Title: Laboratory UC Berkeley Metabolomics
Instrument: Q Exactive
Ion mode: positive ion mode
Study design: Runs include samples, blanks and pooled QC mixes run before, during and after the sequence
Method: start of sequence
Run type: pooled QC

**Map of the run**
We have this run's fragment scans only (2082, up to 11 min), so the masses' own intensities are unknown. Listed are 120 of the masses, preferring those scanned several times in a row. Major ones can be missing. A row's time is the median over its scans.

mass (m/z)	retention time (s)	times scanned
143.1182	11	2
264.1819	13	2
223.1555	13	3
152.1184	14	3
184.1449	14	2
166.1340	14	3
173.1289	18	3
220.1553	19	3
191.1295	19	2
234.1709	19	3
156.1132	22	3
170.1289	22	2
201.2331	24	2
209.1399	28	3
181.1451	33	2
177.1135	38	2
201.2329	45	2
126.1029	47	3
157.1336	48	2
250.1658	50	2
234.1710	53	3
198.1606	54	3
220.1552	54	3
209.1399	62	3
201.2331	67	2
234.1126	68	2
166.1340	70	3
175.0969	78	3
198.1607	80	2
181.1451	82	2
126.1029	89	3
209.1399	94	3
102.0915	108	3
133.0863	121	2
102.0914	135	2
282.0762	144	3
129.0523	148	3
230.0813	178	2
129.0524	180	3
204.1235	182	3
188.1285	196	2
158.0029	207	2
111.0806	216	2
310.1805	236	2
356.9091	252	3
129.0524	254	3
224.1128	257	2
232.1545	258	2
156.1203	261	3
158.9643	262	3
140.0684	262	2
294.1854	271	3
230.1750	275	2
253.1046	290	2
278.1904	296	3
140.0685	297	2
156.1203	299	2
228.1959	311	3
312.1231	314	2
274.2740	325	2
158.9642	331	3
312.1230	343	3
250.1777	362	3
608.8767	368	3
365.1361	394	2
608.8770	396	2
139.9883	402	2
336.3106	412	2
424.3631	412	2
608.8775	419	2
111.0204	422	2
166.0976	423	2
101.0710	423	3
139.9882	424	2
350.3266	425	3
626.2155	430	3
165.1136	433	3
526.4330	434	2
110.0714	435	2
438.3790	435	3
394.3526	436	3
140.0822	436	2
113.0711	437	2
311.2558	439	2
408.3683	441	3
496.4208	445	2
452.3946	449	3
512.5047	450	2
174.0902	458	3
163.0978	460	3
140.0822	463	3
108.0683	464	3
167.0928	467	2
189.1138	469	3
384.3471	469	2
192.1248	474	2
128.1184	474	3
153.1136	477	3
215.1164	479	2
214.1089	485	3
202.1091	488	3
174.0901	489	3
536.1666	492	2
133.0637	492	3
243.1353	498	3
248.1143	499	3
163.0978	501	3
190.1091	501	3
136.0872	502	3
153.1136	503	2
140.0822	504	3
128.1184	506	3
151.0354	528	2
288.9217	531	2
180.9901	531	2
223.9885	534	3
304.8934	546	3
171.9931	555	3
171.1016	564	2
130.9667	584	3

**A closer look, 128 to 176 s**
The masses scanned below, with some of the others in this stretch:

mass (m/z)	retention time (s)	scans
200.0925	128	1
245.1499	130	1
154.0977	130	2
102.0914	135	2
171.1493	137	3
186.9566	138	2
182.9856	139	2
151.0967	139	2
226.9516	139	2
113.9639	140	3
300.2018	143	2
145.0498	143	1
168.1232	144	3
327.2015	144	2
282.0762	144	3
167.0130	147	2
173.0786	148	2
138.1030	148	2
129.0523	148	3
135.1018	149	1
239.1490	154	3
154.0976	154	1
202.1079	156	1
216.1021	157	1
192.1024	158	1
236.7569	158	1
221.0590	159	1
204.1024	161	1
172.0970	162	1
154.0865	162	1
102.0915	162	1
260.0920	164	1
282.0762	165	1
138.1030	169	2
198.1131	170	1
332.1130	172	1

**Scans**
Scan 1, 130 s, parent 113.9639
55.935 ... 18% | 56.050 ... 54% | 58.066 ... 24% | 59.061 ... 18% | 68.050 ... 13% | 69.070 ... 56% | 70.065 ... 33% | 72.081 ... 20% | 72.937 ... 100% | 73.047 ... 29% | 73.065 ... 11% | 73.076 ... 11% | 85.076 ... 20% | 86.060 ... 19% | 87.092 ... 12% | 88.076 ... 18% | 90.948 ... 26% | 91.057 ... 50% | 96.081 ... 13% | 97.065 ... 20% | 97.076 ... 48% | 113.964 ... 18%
Reads as iron adduct ion (FeC2H4NO+). A better scan would help confirm this.

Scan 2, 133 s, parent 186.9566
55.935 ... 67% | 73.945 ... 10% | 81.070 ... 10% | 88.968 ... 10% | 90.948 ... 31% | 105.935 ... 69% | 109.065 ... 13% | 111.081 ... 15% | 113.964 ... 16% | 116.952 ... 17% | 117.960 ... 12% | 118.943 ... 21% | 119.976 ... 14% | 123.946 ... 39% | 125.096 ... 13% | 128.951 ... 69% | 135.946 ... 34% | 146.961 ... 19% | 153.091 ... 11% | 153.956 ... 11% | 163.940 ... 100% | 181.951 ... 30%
Reads as inorganic or metal-containing ion.

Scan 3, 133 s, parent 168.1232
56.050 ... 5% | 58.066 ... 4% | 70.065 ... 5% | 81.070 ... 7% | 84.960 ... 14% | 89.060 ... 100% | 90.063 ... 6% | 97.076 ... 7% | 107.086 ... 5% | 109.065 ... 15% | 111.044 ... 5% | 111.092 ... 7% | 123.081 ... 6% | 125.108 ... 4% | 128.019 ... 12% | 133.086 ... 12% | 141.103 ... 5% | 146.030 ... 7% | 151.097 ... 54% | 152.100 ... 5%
Tentatively Triethylene glycol, OCCOCCOCCO or a related isomer (C6H14O4, [M+NH4]+). Class: Organooxygen compounds.
Candidates for C6H14O4 [M+NH4]+, with the chance of each:
- Triethylene glycol, OCCOCCOCCO, p=46%
- not listed, p=54%
Annotated peaks:
- 151.097 = C6H15O4+ (NH3 lost)
- 133.086 = C6H13O3+ (H2O + NH3 lost)
- 89.060 = C4H9O2+

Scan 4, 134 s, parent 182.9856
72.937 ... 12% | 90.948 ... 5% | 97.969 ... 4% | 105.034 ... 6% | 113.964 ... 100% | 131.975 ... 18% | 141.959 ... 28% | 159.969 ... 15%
Reads as inorganic or metal-containing ion.

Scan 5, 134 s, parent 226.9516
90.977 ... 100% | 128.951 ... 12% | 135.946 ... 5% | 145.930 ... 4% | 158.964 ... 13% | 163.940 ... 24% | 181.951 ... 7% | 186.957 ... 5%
Reads as salt cluster ion.

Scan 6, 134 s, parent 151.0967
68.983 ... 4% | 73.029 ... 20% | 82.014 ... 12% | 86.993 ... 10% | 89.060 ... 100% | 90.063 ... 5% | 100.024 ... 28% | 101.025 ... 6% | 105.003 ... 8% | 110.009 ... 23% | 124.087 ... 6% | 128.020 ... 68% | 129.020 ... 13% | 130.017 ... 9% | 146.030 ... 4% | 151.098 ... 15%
Tentatively Triethylene glycol, OCCOCCOCCO or a related isomer (C6H14O4, [M+H]+). Much of the strong signal is not assigned to this ion.

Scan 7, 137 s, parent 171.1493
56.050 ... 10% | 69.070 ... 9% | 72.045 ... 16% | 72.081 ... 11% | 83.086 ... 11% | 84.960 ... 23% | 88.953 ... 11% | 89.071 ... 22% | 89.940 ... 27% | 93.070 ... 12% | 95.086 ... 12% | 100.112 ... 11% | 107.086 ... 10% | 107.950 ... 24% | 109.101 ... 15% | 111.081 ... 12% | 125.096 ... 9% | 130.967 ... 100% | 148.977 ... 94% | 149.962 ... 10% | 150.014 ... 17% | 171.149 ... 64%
Ion formula probably C9H19N2O+. A better scan would help confirm this. Much of the strong signal is not assigned to this ion.

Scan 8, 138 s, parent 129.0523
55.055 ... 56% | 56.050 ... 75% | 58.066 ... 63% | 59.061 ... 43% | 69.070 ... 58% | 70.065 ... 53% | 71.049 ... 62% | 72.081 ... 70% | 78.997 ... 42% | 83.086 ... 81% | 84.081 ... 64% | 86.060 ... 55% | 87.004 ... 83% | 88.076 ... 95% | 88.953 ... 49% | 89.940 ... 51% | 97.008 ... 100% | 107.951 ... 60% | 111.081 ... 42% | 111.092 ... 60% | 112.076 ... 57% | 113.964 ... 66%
Fragments with one fitting formula: 59.061 C2H7N2+, 56.050 C3H6N+.

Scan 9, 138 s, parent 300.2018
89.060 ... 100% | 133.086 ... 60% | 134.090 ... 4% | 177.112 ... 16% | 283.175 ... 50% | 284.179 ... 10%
[M+NH4]+ of C12H26O7, probably Hexaethylene glycol, OCCOCCOCCOCCOCCOCCO. Class: Organooxygen compounds.
Candidates for C12H26O7 [M+NH4]+, with the chance of each:
- Hexaethylene glycol, OCCOCCOCCOCCOCCOCCO, p=81%
- not listed, p=19%
Annotated peaks:
- 283.175 = C12H27O7+ (NH3 lost)
- 133.086 = C6H13O3+ (*CCOCCOCCO)
- 89.060 = C4H9O2+ (*CCOCCO)

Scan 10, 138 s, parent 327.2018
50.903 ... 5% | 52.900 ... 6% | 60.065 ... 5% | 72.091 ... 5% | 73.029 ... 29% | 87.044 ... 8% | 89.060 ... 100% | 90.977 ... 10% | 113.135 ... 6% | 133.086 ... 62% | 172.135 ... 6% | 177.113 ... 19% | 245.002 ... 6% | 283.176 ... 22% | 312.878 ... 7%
[M+H]+ of C14H30O8, probably heptaethylene glycol, OCCOCCOCCOCCOCCOCCOCCO. Class: Organooxygen compounds.
Candidates for C14H30O8 [M+H]+, with the chance of each:
- heptaethylene glycol, OCCOCCOCCOCCOCCOCCOCCO, p=82%
- not listed, p=18%
Annotated peaks:
- 283.176 = C12H27O7+ (C2H4O lost)
- 177.113 = C8H17O4+ (*CCOCCOCCOCCO)
- 133.086 = C6H13O3+ (*CCOCCOCCO)
- 89.060 = C4H9O2+ (*CCOCCO)
- 87.044 = C4H7O2+
- 73.029 = C3H5O2+

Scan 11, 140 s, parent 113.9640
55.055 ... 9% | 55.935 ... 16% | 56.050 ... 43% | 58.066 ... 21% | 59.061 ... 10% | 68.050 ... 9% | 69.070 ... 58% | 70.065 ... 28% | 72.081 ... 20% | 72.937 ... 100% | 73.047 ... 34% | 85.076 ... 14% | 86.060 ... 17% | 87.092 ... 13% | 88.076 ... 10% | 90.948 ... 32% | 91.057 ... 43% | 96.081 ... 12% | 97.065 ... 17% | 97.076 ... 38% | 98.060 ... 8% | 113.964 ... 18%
Reads as iron adduct ion (FeC2H4NO+). A better scan would help confirm this.

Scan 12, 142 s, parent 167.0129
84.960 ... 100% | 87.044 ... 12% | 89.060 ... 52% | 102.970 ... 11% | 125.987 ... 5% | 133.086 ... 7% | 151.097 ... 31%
Reads as inorganic or metal-containing ion.

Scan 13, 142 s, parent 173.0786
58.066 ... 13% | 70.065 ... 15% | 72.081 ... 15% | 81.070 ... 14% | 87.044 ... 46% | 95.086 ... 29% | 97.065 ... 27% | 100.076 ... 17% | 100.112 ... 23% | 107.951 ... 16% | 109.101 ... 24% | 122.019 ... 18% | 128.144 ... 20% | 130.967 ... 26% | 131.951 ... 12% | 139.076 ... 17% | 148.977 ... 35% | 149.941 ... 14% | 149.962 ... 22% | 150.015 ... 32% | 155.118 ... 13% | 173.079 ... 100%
Possibly a dimer of the ion at 87.044. Fragments with one fitting formula: 100.076 C5H10NO+, 70.065 C4H8N+.

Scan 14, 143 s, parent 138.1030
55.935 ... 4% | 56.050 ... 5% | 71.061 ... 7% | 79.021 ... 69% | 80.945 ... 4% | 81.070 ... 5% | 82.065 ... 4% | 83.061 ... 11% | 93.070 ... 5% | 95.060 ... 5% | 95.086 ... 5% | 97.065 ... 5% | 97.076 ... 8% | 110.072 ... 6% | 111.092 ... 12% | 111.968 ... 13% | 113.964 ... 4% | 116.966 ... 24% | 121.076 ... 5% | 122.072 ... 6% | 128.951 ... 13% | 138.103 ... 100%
Ion formula probably C7H12N3+. The call may need more than this one scan.

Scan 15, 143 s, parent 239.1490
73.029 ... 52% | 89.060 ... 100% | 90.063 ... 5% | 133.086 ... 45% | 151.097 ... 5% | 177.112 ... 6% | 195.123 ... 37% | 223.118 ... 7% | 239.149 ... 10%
Tentatively pentaethylene glycol, OCCOCCOCCOCCOCCO (C10H22O6, [M+H]+). Class: Organooxygen compounds.
Candidates for C10H22O6 [M+H]+, with the chance of each:
- pentaethylene glycol, OCCOCCOCCOCCOCCO, p=70%
- not listed, p=30%
Annotated peaks:
- 239.149 = C10H23O6+ precursor
- 223.118 = C9H19O6+ (CH4 lost)
- 195.123 = C8H19O5+ (C2H4O lost)
- 177.112 = C8H17O4+ (C2H6O2 lost)
- 151.097 = C6H15O4+ (C4H8O2 lost)
- 133.086 = C6H13O3+
- 89.060 = C4H9O2+
- 73.029 = C3H5O2+

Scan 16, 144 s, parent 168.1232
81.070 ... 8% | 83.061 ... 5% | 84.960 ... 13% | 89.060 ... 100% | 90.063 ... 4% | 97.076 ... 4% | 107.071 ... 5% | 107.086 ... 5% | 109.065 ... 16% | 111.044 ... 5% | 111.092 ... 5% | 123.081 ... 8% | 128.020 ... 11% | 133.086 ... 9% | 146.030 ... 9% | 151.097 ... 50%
Tentatively Triethylene glycol, OCCOCCOCCO or a related isomer (C6H14O4, [M+NH4]+). Class: Organooxygen compounds.
Candidates for C6H14O4 [M+NH4]+, with the chance of each:
- Triethylene glycol, OCCOCCOCCO, p=46%
- not listed, p=54%
Annotated peaks:
- 151.097 = C6H15O4+ (NH3 lost)
- 133.086 = C6H13O3+ (H2O + NH3 lost)
- 107.071 = C4H11O3+ (C2H7NO lost)
- 89.060 = C4H9O2+

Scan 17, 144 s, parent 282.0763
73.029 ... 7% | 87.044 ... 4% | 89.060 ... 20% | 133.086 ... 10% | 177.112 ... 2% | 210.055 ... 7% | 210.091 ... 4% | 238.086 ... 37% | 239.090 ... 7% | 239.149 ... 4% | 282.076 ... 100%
Ion formula probably C16H12NO4+.
Annotated peaks:
- 282.076 = C16H12NO4+ precursor
- 238.086 = C15H12NO2+ (CO2 lost)
- 210.091 = C14H12NO+ (C2O3 lost)
- 210.055 = C13H8NO2+ (C3H4O2 lost)
- 73.029 = C3H5O2+

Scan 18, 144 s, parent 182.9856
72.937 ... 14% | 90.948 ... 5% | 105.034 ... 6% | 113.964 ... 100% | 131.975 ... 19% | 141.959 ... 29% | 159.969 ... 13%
Reads as inorganic or metal-containing ion.

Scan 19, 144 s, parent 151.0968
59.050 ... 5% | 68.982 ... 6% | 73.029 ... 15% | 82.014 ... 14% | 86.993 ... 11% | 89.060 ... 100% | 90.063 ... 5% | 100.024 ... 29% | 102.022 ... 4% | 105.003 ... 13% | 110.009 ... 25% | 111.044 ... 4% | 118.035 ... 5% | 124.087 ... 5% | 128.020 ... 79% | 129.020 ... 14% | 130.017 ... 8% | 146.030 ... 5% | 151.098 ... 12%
Tentatively Triethylene glycol, OCCOCCOCCO or a related isomer (C6H14O4, [M+H]+). Much of the strong signal is not assigned to this ion.

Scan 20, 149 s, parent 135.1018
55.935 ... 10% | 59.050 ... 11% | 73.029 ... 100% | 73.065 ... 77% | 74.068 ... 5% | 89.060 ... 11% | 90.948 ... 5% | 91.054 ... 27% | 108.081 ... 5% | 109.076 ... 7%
Likely formula C6H14O3 ([M+H]+, ion C6H15O3+). Class: Organooxygen compounds.
Annotated peaks:
- 89.060 = C4H9O2+ (C2H6O lost)
- 73.065 = C4H9O+ (C2H6O2 lost)
- 73.029 = C3H5O2+
- 59.050 = C3H7O+ (C3H8O2 lost)

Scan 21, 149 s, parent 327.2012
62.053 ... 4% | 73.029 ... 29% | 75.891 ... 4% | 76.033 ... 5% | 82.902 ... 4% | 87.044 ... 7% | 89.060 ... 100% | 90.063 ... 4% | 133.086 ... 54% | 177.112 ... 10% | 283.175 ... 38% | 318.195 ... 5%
[M+H]+ of C14H30O8, probably heptaethylene glycol, OCCOCCOCCOCCOCCOCCOCCO. Class: Organooxygen compounds.
Candidates for C14H30O8 [M+H]+, with the chance of each:
- heptaethylene glycol, OCCOCCOCCOCCOCCOCCOCCO, p=83%
- not listed, p=17%
Annotated peaks:
- 283.175 = C12H27O7+ (C2H4O lost)
- 177.112 = C8H17O4+ (*CCOCCOCCOCCO)
- 133.086 = C6H13O3+ (*CCOCCOCCO)
- 89.060 = C4H9O2+ (*CCOCCO)
- 87.044 = C4H7O2+
- 73.029 = C3H5O2+

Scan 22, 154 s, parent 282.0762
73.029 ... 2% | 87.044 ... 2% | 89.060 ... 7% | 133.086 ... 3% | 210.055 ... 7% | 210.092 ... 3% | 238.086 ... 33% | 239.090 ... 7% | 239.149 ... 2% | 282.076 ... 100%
Ion formula probably C16H12NO4+.
Annotated peaks:
- 282.076 = C16H12NO4+ precursor
- 238.086 = C15H12NO2+ (CO2 lost)
- 210.092 = C14H12NO+ (C2O3 lost)
- 210.055 = C13H8NO2+ (C3H4O2 lost)
- 73.029 = C3H5O2+

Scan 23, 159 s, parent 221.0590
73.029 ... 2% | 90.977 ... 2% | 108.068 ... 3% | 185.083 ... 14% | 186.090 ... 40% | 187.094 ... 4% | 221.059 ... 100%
Likely formula C10H9ClN4 ([M+H]+, ion C10H10ClN4+).
Candidates for C10H9ClN4 [M+H]+, with the chance of each:
- 4-N-(6-chloropyridazin-3-yl)benzene-1,4-diamine, Nc1ccc(Nc2ccc(Cl)nn2)cc1, p=29%
- 4-N-(5-chloropyrimidin-2-yl)benzene-1,4-diamine, Nc1ccc(Nc2ncc(Cl)cn2)cc1, p=4%
- Nc1ccc(Nc2nccc(Cl)n2)cc1 (in silico), p=3%
- not listed, p=64%
Annotated peaks:
- 221.059 = C10H10ClN4+ precursor
- 186.090 = C10H10N4+•
- 185.083 = C10H9N4+ (HCl lost)

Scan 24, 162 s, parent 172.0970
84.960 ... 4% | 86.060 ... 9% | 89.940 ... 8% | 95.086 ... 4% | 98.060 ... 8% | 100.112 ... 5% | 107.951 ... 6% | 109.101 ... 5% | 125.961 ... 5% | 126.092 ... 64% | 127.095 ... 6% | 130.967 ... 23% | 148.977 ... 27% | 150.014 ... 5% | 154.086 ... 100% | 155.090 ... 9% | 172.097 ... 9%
Ion formula C8H14NO3+; adduct and structure open.
Annotated peaks:
- 172.097 = C8H14NO3+ precursor
- 154.086 = C8H12NO2+ (H2O lost)
- 126.092 = C7H12NO+ (CH2O2 lost)
- 100.112 = C6H14N+ (C2O3 lost)
- 98.060 = C5H8NO+ (C3H6O2 lost)
- 95.086 = C7H11+ (CH3NO3 lost)
- 86.060 = C4H8NO+ (C4H6O2 lost)

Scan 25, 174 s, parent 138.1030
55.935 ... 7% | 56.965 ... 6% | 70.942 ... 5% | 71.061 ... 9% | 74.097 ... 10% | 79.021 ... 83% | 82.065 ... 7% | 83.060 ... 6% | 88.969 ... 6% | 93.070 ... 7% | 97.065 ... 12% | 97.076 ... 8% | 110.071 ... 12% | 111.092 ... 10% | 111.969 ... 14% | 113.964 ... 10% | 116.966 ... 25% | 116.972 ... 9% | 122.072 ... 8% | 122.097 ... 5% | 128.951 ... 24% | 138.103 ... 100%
Ion formula probably C7H12N3+. The call may need more than this one scan.

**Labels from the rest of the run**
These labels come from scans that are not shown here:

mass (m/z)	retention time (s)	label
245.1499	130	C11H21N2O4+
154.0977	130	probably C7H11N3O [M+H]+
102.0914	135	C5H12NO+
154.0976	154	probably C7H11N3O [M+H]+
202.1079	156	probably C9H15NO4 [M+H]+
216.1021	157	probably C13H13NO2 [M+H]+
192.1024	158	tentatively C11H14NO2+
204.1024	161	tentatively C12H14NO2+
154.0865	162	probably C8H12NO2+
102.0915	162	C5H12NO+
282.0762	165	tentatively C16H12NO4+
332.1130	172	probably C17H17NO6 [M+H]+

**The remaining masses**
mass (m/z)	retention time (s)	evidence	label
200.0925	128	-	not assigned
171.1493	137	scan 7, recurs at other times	tentatively C9H19N2O+ (the spectrum may be mixed) (perhaps background, or a peak's tail)
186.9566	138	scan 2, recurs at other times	probably an inorganic or metal-containing ion (perhaps background, or a peak's tail)
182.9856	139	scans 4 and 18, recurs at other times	probably an inorganic or metal-containing ion (perhaps background, or a peak's tail)
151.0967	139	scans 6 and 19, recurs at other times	tentatively Triethylene glycol or an isomer, C6H14O4 [M+H]+ (the spectrum may be mixed), usually a lab contaminant (perhaps background, or a peak's tail)
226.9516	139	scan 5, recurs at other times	probably a salt cluster ion (perhaps background, or a peak's tail)
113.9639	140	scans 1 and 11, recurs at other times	probably an iron adduct ion (perhaps background, or a peak's tail)
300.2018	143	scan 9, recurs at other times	likely Hexaethylene glycol, C12H26O7 [M+NH4]+, usually a lab contaminant (perhaps background, or a peak's tail)
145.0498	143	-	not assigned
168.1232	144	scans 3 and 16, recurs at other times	tentatively Triethylene glycol or an isomer, C6H14O4 [M+NH4]+, usually a lab contaminant (perhaps background, or a peak's tail)
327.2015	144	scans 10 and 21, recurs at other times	likely heptaethylene glycol, C14H30O8 [M+H]+, usually a lab contaminant (perhaps background, or a peak's tail)
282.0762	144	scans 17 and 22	tentatively C16H12NO4+
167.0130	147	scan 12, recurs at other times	probably an inorganic or metal-containing ion (perhaps background, or a peak's tail)
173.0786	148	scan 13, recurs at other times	not assigned (perhaps background, or a peak's tail)
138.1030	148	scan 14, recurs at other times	tentatively C7H12N3+ (perhaps background, or a peak's tail)
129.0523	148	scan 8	not assigned
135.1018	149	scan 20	probably C6H14O3 [M+H]+
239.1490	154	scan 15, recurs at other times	tentatively pentaethylene glycol, C10H22O6 [M+H]+, usually a lab contaminant (perhaps background, or a peak's tail)
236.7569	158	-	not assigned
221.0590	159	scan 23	probably C10H9ClN4 [M+H]+
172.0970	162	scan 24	C8H14NO3+
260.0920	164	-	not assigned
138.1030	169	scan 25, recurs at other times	tentatively C7H12N3+ (perhaps background, or a peak's tail)
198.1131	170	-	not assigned